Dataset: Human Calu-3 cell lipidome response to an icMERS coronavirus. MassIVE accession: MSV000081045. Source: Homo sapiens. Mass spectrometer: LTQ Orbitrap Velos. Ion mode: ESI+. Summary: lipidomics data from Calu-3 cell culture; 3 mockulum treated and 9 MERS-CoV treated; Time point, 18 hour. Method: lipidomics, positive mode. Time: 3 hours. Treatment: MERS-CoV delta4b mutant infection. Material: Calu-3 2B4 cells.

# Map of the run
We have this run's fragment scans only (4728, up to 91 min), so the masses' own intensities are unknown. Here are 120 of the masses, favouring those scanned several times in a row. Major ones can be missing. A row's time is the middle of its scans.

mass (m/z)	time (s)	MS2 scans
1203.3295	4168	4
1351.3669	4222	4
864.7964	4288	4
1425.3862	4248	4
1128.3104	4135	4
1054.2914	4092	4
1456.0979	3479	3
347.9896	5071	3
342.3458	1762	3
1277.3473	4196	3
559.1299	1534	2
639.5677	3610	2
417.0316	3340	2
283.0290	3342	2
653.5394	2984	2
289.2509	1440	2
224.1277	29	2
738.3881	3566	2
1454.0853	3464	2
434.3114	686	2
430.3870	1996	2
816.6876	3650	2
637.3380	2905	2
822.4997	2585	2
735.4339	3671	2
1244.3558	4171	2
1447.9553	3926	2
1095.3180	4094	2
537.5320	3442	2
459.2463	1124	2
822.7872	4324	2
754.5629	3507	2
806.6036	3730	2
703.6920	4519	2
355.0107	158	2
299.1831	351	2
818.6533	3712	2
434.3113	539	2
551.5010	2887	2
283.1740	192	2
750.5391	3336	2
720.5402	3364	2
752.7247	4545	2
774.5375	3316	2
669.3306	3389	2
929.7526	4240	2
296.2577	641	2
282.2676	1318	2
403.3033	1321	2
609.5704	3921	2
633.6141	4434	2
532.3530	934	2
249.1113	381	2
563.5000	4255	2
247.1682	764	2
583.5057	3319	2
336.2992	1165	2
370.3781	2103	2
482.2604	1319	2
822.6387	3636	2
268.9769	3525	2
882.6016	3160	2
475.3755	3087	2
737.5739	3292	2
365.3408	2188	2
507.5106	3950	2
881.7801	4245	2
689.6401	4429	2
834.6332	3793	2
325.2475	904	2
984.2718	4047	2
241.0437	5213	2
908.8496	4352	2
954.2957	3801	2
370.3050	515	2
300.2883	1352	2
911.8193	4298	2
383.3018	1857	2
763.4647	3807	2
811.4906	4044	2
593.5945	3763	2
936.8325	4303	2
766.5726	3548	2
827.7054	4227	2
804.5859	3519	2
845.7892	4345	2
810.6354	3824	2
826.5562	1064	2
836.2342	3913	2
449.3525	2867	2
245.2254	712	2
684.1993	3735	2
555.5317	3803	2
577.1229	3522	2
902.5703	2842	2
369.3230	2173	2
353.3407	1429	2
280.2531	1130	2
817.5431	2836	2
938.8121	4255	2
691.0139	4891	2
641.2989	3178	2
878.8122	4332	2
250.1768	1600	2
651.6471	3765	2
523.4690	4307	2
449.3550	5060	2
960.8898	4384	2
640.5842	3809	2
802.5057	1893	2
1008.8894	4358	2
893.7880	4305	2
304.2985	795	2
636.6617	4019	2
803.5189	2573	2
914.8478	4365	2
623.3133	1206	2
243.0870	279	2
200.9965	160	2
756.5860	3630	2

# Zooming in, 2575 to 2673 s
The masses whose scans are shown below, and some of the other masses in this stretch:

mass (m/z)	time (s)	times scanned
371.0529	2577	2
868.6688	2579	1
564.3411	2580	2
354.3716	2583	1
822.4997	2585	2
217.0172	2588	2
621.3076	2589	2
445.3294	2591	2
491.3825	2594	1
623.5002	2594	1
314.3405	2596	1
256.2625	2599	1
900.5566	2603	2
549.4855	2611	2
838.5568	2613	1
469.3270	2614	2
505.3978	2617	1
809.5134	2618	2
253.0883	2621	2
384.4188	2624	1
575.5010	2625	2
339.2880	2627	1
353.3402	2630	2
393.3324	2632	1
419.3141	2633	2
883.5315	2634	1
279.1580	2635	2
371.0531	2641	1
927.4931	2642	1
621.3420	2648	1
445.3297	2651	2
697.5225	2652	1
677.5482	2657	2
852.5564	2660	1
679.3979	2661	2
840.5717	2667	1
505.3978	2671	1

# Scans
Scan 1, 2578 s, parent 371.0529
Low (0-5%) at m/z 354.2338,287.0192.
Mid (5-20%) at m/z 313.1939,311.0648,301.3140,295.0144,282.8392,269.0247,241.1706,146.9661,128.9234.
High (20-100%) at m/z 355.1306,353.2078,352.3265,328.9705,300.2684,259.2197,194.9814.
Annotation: Reads as metal adduct ion. This scan alone may not settle the call.

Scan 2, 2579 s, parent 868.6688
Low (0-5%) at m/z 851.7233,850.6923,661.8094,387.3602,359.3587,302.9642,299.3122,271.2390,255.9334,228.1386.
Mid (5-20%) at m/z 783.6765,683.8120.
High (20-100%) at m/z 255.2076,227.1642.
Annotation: Composition C46H94NO13+; not identified further. This scan alone may not settle the call. Much of the strong signal is not assigned to this ion.

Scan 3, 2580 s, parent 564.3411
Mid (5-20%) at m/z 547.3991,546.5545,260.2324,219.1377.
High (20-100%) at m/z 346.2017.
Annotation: Candidate ion formulas, none certain: C33H46N3O5+, score 0.28. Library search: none.

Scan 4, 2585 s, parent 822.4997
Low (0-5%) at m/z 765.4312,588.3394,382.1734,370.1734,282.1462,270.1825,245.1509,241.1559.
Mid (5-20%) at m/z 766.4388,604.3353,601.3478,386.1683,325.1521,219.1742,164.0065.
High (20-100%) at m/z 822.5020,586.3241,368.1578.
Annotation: Likely formula C48H69N3O7 ([M+Na]+, ion C48H69N3NaO7+).
Chance of each structure for C48H69N3O7 [M+Na]+: CC(C)(C)c1cc(Cn2c(=O)n(Cc3cc(C(C)(C)C)c(O)c(C(C)(C)C)c3)c(=O)n(Cc3cc(C(C)(C)C)c(O)c(C(C)(C)CO)c3)c2=O)cc(C(C)(C)C)c1O (in silico) (7%) | CC(C)(C)c1cc(Cn2c(=O)n(Cc3cc(C(C)(C)C)c(O)c(C(C)(C)C)c3)c(=O)n(C(O)c3cc(C(C)(C)C)c(O)c(C(C)(C)C)c3)c2=O)cc(C(C)(C)C)c1O (in silico) (4%) | CC(C)(C)c1cc(Cn2c(=O)n(Cc3cc(C(C)(C)C)c(O)c(C(C)(C)C)c3)c(=O)n(Cc3cc(C(C)(C)C)c(O)c(C(C)(C)C)c3O)c2=O)cc(C(C)(C)C)c1O (in silico) (4%) | other (85%)
Fragment ions: 822.5020 = C48H69N3NaO7+ (precursor) | 766.4388 = C44H61N3NaO7+ loss of C4H8 | 601.3478 = C36H50NaO6+ | 588.3394 = C33H47N3NaO5+ | 586.3241 = C33H45N3NaO5+ | 386.1683 = C18H25N3NaO5+ | 382.1734 = C19H25N3NaO4+ | 370.1734 = C18H25N3NaO4+ | 368.1578 = C18H23N3NaO4+ | 325.1521 = C17H22N2NaO3+ | 282.1462 = C16H21NNaO2+ | 270.1825 = C16H25NNaO+ | 245.1509 = C14H22NaO2+ | 241.1559 = C15H22NaO+ | 219.1742 = C15H23O+ | 164.0065 = C4H3N3NaO3+

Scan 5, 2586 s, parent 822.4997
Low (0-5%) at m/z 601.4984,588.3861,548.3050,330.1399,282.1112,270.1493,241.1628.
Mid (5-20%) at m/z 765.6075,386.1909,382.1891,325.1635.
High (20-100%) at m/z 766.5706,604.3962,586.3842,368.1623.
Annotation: Likely formula C48H69N3O7 ([M+Na]+, ion C48H69N3NaO7+). This scan alone may not settle the call.
Chance of each structure for C48H69N3O7 [M+Na]+: CC(C)(C)c1cc(Cn2c(=O)n(Cc3cc(C(C)(C)C)c(O)c(C(C)(C)C)c3)c(=O)n(Cc3cc(C(C)(C)C)c(O)c(C(C)(C)CO)c3)c2=O)cc(C(C)(C)C)c1O (in silico) (5%) | CC(C)(C)c1cc(Cn2c(=O)n(Cc3cc(C(C)(C)C)c(O)c(C(C)(C)C)c3)c(=O)n(C(O)c3cc(C(C)(C)C)c(O)c(C(C)(C)C)c3)c2=O)cc(C(C)(C)C)c1O (in silico) (3%) | CC(C)(C)c1cc(Cn2c(=O)n(Cc3cc(C(C)(C)C)c(O)c(C(C)(C)C)c3)c(=O)n(Cc3cc(C(C)(C)C)c(O)c(C(C)(C)C)c3O)c2=O)cc(C(C)(C)C)c1O (in silico) (3%) | other (89%)
Fragment ions: 601.4984 = C42H65O2+ | 382.1891 = C23H25N3NaO+ | 368.1623 = C23H23NNaO2+ | 325.1635 = C17H25O6+

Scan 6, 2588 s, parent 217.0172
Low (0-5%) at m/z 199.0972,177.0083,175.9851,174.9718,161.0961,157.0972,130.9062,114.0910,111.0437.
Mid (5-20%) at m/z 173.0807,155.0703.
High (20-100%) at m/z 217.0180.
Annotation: Losses from the precursor: C3H6 to 174.9718. Formula: undetermined. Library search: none.

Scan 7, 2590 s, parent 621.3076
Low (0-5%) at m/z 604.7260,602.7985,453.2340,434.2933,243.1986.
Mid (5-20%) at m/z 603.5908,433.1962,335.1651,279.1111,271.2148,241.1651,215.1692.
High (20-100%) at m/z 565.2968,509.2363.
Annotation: Composition C33H51O7P2+; not identified further. This scan alone may not settle the call. Much of the strong signal is not assigned to this ion.

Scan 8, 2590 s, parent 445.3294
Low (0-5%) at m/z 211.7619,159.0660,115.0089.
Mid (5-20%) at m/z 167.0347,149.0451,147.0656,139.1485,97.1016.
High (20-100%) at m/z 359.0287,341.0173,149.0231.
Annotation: Likely formula C28H44O4 ([M+H]+, ion C28H45O4+).
Chance of each structure for C28H44O4 [M+H]+: CCCCCCC=CCCOC(=O)c1ccccc1C(=O)OCCCCCCCCCC (in silico) (11%) | other (89%)
Fragment ions: 167.0347 = C8H7O4+ | 149.0231 = C8H5O3+ | 147.0656 = C6H11O4+ | 139.1485 = C10H19+ | 97.1016 = C7H13+

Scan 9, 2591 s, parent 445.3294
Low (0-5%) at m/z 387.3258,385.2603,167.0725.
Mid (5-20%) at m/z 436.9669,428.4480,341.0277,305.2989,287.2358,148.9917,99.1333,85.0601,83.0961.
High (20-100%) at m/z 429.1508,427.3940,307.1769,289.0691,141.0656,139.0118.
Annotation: Best ion formula, uncertain: C28H45O4+. This scan alone may not settle the call. Much of the strong signal is not assigned to this ion.

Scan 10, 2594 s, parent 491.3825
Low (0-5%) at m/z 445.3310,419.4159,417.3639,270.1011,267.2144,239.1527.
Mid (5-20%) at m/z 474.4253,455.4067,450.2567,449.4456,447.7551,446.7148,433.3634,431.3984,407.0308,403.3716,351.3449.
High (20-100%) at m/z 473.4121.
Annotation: Best ion formula, uncertain: C29H51N2O4+. This scan alone may not settle the call. Much of the strong signal is not assigned to this ion.

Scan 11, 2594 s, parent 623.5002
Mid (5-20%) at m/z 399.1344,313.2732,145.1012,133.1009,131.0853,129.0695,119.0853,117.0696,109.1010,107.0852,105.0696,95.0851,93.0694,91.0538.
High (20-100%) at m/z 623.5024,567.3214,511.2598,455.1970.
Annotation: Low-mass fragments fit 145.1012 C11H13+, 133.1009 C10H13+, 131.0853 C10H11+, 129.0695 C10H9+, 119.0853 C9H11+, 117.0696 C9H9+, 109.1010 C8H13+, 107.0852 C8H11+, 105.0696 C8H9+, 95.0851 C7H11+, 93.0694 C7H9+, 91.0538 C7H7+. Formula: undetermined. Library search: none.

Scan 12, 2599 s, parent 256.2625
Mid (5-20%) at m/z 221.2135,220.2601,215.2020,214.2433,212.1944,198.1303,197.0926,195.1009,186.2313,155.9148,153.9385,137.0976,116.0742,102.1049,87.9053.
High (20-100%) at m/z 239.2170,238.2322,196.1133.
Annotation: Best ion formula, uncertain: C16H34NO+. Much of the strong signal is not assigned to this ion.

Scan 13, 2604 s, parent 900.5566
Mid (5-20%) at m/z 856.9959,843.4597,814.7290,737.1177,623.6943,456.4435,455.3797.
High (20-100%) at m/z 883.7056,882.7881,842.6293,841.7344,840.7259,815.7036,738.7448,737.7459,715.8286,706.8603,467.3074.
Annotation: Best ion formula, uncertain: C47H83NO13P+. This ion alone may not settle the call.

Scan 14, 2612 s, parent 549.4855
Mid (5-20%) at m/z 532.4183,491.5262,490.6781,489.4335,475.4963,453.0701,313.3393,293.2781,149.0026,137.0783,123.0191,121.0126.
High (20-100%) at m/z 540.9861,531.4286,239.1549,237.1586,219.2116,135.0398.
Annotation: Composition C35H65O4+; not identified further. This scan alone may not settle the call.

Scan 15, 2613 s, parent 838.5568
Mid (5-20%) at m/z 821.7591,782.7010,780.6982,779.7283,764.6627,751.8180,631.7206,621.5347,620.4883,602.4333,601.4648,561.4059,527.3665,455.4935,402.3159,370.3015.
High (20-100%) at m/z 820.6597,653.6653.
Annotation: Best ion formula, uncertain: C46H81NO10P+. This scan alone may not settle the call. Much of the strong signal is not assigned to this ion.

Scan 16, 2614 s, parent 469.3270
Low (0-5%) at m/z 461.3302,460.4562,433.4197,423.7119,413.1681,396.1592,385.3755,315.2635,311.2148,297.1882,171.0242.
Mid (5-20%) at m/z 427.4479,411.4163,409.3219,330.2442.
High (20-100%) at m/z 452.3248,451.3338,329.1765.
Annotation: Composition C28H46NaO4+; not identified further. This scan alone may not settle the call.

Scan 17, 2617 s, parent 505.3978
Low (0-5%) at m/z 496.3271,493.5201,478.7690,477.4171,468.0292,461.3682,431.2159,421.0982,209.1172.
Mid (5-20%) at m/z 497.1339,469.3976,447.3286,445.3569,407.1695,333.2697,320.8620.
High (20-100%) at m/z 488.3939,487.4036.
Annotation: Best ion formula, uncertain: C30H53N2O4+. This scan alone may not settle the call.

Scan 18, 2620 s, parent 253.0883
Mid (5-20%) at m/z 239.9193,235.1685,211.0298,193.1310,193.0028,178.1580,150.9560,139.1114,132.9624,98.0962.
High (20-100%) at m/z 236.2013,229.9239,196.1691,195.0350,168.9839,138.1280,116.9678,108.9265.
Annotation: Low-mass fragments fit 139.1114 C9H15O+. Formula: undetermined. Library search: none.

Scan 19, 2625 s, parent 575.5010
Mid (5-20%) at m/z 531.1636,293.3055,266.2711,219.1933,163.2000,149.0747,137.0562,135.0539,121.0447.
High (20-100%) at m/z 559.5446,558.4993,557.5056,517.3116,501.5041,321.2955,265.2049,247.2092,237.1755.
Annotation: Best ion formula, uncertain: C37H67O4+. This scan alone may not settle the call. Much of the strong signal is not assigned to this ion.

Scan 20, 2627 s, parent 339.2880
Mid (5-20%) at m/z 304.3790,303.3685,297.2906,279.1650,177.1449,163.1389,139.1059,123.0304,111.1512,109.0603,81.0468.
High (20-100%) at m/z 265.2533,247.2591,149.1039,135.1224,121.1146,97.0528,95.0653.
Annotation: Best ion formula, uncertain: C21H39O3+. Much of the strong signal is not assigned to this ion.

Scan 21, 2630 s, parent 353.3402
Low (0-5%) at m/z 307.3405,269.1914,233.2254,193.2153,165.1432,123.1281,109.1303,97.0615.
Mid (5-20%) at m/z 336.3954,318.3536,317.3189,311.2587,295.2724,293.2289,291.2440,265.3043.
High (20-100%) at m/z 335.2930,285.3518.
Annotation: Composition C23H45O2+; not identified further. This scan alone may not settle the call.

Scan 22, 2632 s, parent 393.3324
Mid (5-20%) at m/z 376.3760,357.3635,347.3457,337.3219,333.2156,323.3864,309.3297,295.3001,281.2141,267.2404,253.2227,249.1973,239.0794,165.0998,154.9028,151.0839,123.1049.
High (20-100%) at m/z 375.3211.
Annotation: Formula: undetermined. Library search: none.

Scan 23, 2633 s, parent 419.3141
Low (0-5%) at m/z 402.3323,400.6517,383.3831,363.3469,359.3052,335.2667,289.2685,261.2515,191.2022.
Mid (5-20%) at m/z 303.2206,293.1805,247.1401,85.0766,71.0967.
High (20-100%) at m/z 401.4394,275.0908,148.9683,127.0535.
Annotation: Composition C26H43O4+; not identified further. This scan alone may not settle the call. Much of the strong signal is not assigned to this ion.

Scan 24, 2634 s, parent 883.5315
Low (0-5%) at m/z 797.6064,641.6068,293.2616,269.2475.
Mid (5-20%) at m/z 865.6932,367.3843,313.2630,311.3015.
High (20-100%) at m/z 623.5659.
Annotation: Probably PI 38:6, C47H79O13P, as [M+H]+. This scan alone may not settle the call.

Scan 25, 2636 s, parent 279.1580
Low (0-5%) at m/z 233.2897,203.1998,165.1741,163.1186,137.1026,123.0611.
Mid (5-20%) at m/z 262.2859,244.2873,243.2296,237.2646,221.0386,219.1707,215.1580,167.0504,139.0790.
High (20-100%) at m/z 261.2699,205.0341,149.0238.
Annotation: Best ion formula, uncertain: C16H23O4+. Much of the strong signal is not assigned to this ion.

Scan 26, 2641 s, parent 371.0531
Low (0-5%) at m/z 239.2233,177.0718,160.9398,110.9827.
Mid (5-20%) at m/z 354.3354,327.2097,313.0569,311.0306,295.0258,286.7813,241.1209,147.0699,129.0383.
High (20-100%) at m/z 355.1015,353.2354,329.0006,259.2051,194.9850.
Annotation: Reads as metal adduct ion. This scan alone may not settle the call.

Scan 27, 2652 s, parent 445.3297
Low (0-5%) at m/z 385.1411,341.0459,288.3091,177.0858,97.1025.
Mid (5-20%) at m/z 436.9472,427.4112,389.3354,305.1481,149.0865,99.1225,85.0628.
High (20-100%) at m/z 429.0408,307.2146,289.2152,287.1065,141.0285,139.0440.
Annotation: Best ion formula, uncertain: C28H45O4+. This scan alone may not settle the call. Much of the strong signal is not assigned to this ion.

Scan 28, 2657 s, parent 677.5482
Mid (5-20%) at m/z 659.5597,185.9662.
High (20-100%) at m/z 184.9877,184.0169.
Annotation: Reads as inorganic or metal-containing ion. This scan alone may not settle the call.

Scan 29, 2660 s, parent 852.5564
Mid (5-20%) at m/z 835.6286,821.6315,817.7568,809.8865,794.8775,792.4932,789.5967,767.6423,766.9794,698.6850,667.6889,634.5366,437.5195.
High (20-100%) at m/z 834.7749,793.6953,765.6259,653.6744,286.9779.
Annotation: Best ion formula, uncertain: C43H83NO13P+. This ion alone may not settle the call. Much of the strong signal is not assigned to this ion.

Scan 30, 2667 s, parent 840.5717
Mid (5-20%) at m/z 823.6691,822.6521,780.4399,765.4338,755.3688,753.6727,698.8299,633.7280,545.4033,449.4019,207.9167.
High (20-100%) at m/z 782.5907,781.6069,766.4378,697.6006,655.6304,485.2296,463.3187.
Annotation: Best ion formula, uncertain: C46H83NO10P+.

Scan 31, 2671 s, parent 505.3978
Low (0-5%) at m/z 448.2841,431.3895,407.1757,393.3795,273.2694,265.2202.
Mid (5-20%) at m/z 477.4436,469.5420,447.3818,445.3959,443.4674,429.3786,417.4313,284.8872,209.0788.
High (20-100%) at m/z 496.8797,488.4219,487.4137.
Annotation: Best ion formula, uncertain: C30H53N2O4+. This scan alone may not settle the call.

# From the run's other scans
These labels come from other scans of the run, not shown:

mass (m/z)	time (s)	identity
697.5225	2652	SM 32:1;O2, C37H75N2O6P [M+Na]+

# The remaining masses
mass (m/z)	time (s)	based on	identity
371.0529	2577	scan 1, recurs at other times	probably a metal adduct ion (perhaps background, or a peak's tail)
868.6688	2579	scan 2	probably C46H94NO13+ (the spectrum may be mixed)
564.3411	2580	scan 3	unlabelled
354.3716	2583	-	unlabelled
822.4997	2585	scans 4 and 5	probably C48H69N3O7 [M+Na]+
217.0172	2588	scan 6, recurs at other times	unlabelled (perhaps background, or a peak's tail)
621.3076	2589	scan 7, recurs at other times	probably C33H51O7P2+ (the spectrum may be mixed) (perhaps background, or a peak's tail)
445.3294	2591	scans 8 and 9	probably C28H44O4 [M+H]+
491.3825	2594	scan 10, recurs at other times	tentatively C29H51N2O4+ (the spectrum may be mixed) (perhaps background, or a peak's tail)
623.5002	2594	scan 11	unlabelled
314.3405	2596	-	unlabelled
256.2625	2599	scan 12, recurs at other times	tentatively C16H34NO+ (the spectrum may be mixed) (perhaps background, or a peak's tail)
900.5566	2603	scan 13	tentatively C47H83NO13P+
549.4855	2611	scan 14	probably C35H65O4+
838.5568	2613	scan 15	tentatively C46H81NO10P+ (the spectrum may be mixed)
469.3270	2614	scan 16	probably C28H46NaO4+
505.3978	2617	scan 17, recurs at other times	tentatively C30H53N2O4+ (perhaps background, or a peak's tail)
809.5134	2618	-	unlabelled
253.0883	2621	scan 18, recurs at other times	unlabelled (perhaps background, or a peak's tail)
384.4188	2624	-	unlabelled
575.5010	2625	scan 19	tentatively C37H67O4+ (the spectrum may be mixed)
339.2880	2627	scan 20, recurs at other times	tentatively C21H39O3+ (the spectrum may be mixed) (perhaps background, or a peak's tail)
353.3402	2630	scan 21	probably C23H45O2+
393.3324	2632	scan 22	unlabelled
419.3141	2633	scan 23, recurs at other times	probably C26H43O4+ (the spectrum may be mixed) (perhaps background, or a peak's tail)
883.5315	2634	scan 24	likely PI 38:6, C47H79O13P [M+H]+
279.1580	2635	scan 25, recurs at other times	tentatively C16H23O4+ (the spectrum may be mixed) (perhaps background, or a peak's tail)
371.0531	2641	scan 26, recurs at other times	probably a metal adduct ion (perhaps background, or a peak's tail)
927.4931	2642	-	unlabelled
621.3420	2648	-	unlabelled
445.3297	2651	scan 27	tentatively C28H45O4+ (the spectrum may be mixed)
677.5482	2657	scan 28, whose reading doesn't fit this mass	unlabelled
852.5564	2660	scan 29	tentatively C43H83NO13P+ (the spectrum may be mixed)
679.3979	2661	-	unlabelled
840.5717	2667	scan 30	tentatively C46H83NO10P+
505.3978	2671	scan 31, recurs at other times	tentatively C30H53N2O4+ (perhaps background, or a peak's tail)